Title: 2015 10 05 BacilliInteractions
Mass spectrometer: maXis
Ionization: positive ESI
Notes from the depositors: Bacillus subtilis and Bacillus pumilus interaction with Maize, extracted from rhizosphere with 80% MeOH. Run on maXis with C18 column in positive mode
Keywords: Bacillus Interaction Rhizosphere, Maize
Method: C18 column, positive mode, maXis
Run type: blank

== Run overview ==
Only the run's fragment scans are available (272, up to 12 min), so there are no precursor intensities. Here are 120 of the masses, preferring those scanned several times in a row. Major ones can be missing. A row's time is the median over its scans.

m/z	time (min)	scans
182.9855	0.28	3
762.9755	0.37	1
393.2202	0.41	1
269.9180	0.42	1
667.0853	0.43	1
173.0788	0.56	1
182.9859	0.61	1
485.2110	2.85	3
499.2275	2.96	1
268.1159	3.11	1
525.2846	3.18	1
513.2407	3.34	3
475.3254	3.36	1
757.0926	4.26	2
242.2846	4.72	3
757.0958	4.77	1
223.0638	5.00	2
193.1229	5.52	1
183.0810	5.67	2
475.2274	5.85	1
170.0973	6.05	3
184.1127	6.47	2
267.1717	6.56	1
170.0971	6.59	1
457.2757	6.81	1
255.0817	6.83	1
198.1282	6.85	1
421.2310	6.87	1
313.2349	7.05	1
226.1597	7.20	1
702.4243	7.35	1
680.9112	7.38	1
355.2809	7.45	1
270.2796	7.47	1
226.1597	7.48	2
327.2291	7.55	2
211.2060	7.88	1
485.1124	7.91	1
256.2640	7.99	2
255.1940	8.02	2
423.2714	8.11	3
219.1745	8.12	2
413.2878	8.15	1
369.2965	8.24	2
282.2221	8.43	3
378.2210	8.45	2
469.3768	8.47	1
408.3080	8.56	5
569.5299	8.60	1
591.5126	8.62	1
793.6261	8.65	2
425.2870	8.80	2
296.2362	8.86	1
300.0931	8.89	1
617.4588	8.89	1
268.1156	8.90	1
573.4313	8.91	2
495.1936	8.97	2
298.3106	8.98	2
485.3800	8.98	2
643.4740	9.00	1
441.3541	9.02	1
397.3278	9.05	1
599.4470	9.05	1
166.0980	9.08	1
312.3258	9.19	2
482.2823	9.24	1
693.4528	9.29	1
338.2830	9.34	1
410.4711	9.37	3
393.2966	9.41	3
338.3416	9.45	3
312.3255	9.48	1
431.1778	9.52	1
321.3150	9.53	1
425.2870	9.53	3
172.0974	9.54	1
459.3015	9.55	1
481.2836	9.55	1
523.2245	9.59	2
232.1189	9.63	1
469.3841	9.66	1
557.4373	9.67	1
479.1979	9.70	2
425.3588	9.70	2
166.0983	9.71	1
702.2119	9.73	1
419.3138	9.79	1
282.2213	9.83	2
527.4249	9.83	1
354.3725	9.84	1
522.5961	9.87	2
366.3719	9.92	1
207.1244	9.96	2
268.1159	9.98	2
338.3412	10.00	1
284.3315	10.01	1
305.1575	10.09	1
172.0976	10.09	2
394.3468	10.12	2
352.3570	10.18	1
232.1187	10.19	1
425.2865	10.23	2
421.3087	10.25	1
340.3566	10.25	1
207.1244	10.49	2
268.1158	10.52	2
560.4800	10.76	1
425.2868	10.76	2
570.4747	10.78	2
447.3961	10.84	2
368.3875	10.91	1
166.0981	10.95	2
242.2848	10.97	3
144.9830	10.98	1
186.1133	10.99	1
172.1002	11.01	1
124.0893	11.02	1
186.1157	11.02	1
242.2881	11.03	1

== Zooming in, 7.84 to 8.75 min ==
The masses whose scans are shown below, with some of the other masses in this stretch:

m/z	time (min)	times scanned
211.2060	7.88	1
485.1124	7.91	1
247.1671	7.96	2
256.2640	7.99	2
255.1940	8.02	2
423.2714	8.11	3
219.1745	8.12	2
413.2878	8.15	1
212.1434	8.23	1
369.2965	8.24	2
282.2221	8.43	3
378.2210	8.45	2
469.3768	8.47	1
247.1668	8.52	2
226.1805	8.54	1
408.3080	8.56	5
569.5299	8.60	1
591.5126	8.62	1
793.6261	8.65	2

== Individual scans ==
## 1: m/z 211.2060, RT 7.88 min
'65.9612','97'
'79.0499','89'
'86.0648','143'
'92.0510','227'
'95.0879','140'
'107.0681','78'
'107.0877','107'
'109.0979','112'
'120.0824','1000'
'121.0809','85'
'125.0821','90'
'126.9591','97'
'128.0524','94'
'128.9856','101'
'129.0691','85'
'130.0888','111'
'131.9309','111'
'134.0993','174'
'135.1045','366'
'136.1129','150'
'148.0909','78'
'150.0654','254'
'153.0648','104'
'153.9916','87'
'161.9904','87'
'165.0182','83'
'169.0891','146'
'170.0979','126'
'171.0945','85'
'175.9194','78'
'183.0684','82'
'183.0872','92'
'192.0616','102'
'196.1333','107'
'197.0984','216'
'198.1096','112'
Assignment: No confident match or formula.

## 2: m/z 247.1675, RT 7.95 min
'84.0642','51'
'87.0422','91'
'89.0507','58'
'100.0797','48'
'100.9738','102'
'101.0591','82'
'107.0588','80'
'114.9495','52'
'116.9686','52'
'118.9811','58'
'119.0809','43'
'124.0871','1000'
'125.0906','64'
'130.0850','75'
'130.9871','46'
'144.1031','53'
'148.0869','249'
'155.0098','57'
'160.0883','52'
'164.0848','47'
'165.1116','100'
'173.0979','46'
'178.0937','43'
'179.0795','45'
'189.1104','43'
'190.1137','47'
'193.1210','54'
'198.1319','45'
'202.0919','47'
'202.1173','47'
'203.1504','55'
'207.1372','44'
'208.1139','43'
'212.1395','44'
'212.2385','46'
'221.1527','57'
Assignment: Best ion formula, uncertain: C12H19N6+. This scan alone may not settle the call. Estimated probability 0.60.
Peaks:
  124.0871 C6H10N3+
  148.0869 C8H10N3+ loss of C4H9N3
  160.0883 C9H10N3+ loss of C3H9N3
  193.1210 C8H13N6+ loss of C4H6
  207.1372 C9H15N6+ loss of C3H4
  221.1527 C10H17N6+ loss of C2H2

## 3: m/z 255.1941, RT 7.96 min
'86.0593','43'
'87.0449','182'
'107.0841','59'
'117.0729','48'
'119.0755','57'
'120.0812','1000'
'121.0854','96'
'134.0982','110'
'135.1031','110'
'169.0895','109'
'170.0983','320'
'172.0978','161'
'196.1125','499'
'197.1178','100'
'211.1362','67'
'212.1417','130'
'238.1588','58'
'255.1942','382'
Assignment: Unknown.

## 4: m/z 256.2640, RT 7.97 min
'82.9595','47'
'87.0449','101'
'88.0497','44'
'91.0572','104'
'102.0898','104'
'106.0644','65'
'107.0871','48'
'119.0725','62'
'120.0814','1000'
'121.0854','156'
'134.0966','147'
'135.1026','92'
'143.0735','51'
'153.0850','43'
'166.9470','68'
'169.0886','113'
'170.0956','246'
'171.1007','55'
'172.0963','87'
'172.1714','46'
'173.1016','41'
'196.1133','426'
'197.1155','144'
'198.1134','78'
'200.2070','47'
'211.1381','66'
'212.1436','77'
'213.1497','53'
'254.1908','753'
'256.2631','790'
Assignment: No confident match or formula.

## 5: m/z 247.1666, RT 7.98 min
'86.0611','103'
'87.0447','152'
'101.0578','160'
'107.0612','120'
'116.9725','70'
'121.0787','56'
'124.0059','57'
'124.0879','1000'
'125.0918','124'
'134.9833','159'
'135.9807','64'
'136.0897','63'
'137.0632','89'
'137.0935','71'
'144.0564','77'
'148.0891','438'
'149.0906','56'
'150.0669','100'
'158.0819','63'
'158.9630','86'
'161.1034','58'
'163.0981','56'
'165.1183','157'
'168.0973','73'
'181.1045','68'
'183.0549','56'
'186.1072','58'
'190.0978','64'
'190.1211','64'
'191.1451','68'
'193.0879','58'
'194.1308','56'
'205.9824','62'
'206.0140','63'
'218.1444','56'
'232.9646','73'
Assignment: Best ion formula, uncertain: C12H19N6+. This scan alone may not settle the call. Estimated probability 0.68.
Peaks:
  107.0612 C6H7N2+
  124.0879 C6H10N3+
  144.0564 C8H6N3+
  163.0981 C8H11N4+ loss of C4H8N2

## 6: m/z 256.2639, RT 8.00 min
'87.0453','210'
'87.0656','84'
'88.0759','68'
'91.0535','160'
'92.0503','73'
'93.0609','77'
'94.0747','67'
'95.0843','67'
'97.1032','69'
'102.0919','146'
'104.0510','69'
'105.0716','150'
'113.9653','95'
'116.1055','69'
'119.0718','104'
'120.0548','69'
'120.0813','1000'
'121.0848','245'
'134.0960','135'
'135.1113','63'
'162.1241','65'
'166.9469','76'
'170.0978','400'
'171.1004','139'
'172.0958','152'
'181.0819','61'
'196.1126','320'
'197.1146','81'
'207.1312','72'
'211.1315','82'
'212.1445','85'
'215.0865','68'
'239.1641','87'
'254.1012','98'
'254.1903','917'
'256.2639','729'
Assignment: Best ion formula, uncertain: C16H34NO+. The call may need more than this one scan.

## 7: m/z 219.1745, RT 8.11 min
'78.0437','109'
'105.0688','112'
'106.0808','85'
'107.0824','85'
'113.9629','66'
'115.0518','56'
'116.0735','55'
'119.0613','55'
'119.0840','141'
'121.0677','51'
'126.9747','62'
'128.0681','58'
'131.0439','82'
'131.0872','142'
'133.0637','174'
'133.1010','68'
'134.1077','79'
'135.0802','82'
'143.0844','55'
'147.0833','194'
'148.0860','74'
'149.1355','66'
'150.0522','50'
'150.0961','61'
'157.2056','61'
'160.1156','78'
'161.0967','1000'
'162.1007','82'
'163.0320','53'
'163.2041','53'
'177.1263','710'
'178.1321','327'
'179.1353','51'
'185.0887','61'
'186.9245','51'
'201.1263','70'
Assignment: Composition C15H23O+; not identified further. Estimated probability 0.98.
Peaks:
  105.0688 C8H9+
  133.0637 C9H9O+ loss of C6H14
  133.1010 C10H13+ loss of C5H10O
  135.0802 C9H11O+ loss of C6H12
  161.0967 C11H13O+ loss of C4H10
  177.1263 C12H17O+ loss of C3H6

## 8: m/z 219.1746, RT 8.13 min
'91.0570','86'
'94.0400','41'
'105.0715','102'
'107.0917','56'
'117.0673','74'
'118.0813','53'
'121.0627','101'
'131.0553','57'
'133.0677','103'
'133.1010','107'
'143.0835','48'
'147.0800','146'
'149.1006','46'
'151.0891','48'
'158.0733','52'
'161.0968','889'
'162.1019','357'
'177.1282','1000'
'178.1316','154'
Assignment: Likely formula C15H22O ([M+H]+, ion C15H23O+). Estimated probability 0.84.
Peaks:
  133.1010 C10H13+ loss of C5H10O
  147.0800 C10H11O+ loss of C5H12
  161.0968 C11H13O+ loss of C4H10
  177.1282 C12H17O+ loss of C3H6

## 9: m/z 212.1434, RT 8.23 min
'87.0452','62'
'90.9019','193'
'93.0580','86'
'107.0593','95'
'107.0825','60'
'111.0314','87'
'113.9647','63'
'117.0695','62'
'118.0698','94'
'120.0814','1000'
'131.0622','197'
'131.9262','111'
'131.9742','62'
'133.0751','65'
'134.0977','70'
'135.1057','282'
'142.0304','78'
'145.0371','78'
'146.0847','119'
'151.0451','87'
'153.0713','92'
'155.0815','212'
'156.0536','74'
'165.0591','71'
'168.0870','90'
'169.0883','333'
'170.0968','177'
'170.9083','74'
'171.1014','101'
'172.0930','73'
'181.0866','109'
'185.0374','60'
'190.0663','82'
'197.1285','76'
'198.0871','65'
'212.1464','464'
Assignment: Likely formula C15H17N ([M+H]+, ion C15H18N+). Estimated probability 0.96. Likely class: Benzene and substituted derivatives.
Peaks:
  117.0695 C9H9+ loss of C6H9N
  120.0814 C8H10N+ loss of C7H8
  134.0977 C9H12N+ loss of C6H6
  153.0713 C12H9+ loss of C3H9N
  170.0968 C12H12N+ loss of C3H6

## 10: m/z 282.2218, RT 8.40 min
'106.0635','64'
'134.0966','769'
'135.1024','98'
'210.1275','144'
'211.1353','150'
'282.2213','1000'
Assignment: Tentatively N-phenyl-4-(2,4,4-trimethylpentan-2-yl)aniline, CC(C)(C)CC(C)(C)c1ccc(Nc2ccccc2)cc1 (C20H27N, [M+H]+). Estimated probability 0.55. Likely class: Benzene and substituted derivatives.
Peaks:
  134.0966 C9H12N+
  210.1275 C15H16N+ loss of C5H12
  282.2213 C20H28N+ precursor
Candidates for C20H27N [M+H]+, with the chance of each:
  55% N-phenyl-4-(2,4,4-trimethylpentan-2-yl)aniline, CC(C)(C)CC(C)(C)c1ccc(Nc2ccccc2)cc1
  10% DBDPA, CC(C)(C)c1ccc(Nc2ccc(C(C)(C)C)cc2)cc1
  6% 4-(2-methylheptan-2-yl)-N-phenylaniline, CCCCCC(C)(C)c1ccc(Nc2ccccc2)cc1
  29% other

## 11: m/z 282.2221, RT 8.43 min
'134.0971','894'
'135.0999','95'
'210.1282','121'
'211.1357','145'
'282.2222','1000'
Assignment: Tentatively N-phenyl-4-(2,4,4-trimethylpentan-2-yl)aniline, CC(C)(C)CC(C)(C)c1ccc(Nc2ccccc2)cc1 (C20H27N, [M+H]+). Estimated probability 0.58. Likely class: Benzene and substituted derivatives.
Peaks:
  134.0971 C9H12N+
  210.1282 C15H16N+ loss of C5H12
  282.2222 C20H28N+ precursor
Candidates for C20H27N [M+H]+, with the chance of each:
  58% N-phenyl-4-(2,4,4-trimethylpentan-2-yl)aniline, CC(C)(C)CC(C)(C)c1ccc(Nc2ccccc2)cc1
  10% DBDPA, CC(C)(C)c1ccc(Nc2ccc(C(C)(C)C)cc2)cc1
  6% 4-(2-methylheptan-2-yl)-N-phenylaniline, CCCCCC(C)(C)c1ccc(Nc2ccccc2)cc1
  26% other

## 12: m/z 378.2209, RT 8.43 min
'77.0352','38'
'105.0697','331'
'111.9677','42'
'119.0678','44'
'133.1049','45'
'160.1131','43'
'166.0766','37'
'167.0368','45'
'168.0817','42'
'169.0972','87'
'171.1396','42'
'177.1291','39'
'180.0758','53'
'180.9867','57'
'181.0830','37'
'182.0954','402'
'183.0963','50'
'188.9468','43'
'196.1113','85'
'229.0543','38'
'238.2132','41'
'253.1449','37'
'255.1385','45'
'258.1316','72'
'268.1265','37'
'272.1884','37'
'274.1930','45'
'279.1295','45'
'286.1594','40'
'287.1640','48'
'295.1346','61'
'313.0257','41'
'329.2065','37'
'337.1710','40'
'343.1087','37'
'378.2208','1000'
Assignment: Ranked ion formulas (unconfirmed): C20H32N3O2S+, score 0.16. By mass alone: 171.1396 C10H19O2+, 160.1131 C11H14N+, 105.0697 C8H9+.

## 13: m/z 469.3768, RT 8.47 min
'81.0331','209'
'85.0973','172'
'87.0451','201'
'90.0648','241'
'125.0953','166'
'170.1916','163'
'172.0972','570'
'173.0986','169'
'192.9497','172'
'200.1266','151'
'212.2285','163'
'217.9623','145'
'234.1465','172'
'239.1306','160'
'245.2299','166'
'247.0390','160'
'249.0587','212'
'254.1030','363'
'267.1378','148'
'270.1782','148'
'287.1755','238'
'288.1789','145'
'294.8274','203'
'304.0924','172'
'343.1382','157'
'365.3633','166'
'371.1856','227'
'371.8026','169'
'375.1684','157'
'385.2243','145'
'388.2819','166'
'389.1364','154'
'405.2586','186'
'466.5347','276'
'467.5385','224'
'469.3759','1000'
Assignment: By mass alone: 170.1916 C11H24N+, 87.0451 C4H7O2+.

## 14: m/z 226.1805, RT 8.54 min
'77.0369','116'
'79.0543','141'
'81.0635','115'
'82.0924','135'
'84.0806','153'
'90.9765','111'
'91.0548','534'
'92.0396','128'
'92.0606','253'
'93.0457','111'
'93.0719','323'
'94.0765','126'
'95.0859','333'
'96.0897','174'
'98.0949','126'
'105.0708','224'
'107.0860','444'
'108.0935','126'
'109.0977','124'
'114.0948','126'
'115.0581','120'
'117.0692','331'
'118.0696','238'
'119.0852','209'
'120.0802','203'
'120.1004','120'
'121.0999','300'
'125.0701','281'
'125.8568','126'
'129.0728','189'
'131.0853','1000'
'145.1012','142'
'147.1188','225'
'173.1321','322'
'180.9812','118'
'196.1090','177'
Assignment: Best ion formula, uncertain: C13H24NO2+. Estimated probability 0.83.
Peaks:
  79.0543 C6H7+
  91.0548 C7H7+
  95.0859 C7H11+
  105.0708 C8H9+
  107.0860 C8H11+
  117.0692 C9H9+
  119.0852 C9H11+
  131.0853 C10H11+
  145.1012 C11H13+
  173.1321 C13H17+ loss of 2 H2O + NH3

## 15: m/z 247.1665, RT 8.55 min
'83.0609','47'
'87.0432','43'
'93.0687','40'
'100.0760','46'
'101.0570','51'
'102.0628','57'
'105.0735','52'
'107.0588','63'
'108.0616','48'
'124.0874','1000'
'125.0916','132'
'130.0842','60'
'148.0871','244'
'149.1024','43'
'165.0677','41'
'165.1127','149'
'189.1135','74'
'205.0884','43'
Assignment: Best ion formula, uncertain: C12H19N6+. The call may need more than this one scan. Estimated probability 0.62.
Peaks:
  83.0609 C4H7N2+
  93.0687 C7H9+
  124.0874 C6H10N3+
  148.0871 C8H10N3+ loss of C4H9N3
  165.1127 C8H13N4+ loss of C4H6N2
  189.1135 C10H13N4+ loss of C2H6N2

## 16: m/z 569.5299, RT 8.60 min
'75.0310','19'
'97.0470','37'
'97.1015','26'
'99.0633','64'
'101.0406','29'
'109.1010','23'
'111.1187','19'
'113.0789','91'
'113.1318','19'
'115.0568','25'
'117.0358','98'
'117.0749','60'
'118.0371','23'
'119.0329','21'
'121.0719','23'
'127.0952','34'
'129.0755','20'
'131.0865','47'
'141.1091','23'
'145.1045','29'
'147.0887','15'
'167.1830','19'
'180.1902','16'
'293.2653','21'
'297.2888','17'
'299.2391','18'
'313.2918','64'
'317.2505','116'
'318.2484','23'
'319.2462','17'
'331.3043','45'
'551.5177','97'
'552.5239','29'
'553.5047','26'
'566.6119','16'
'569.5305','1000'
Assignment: Precursor loses H2O to 551.5177. By mass alone: 131.0865 C10H11+, 113.1318 C8H17+, 109.1010 C8H13+, 97.1015 C7H13+.

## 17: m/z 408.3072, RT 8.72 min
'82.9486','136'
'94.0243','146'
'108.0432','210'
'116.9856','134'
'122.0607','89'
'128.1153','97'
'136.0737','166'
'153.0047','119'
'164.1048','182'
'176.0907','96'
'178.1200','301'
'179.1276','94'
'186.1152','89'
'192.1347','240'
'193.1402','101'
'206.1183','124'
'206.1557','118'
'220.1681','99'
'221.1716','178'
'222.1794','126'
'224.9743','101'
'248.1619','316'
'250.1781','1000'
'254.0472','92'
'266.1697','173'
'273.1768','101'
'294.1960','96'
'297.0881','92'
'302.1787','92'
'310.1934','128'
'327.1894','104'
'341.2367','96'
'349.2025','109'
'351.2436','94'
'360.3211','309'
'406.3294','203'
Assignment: Best ion formula, uncertain: C24H42NO4+. This scan alone may not settle the call.

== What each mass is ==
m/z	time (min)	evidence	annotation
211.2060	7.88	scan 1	not assigned
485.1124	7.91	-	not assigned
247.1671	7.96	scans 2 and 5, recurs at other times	tentatively C12H19N6+ (perhaps background, or a peak's tail)
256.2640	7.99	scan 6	tentatively C16H34NO+
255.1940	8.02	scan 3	not assigned
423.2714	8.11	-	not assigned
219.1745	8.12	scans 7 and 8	probably C15H22O [M+H]+
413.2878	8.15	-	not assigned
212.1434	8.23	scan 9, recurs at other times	probably C15H17N [M+H]+ (perhaps background, or a peak's tail)
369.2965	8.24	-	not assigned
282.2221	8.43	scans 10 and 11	tentatively N-phenyl-4-(2,4,4-trimethylpentan-2-yl)aniline, C20H27N [M+H]+, usually a lab contaminant
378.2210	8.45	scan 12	not assigned
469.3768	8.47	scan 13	not assigned
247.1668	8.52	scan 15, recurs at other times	tentatively C12H19N6+ (perhaps background, or a peak's tail)
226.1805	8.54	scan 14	tentatively C13H24NO2+
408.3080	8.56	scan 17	tentatively C24H42NO4+
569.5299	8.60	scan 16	not assigned
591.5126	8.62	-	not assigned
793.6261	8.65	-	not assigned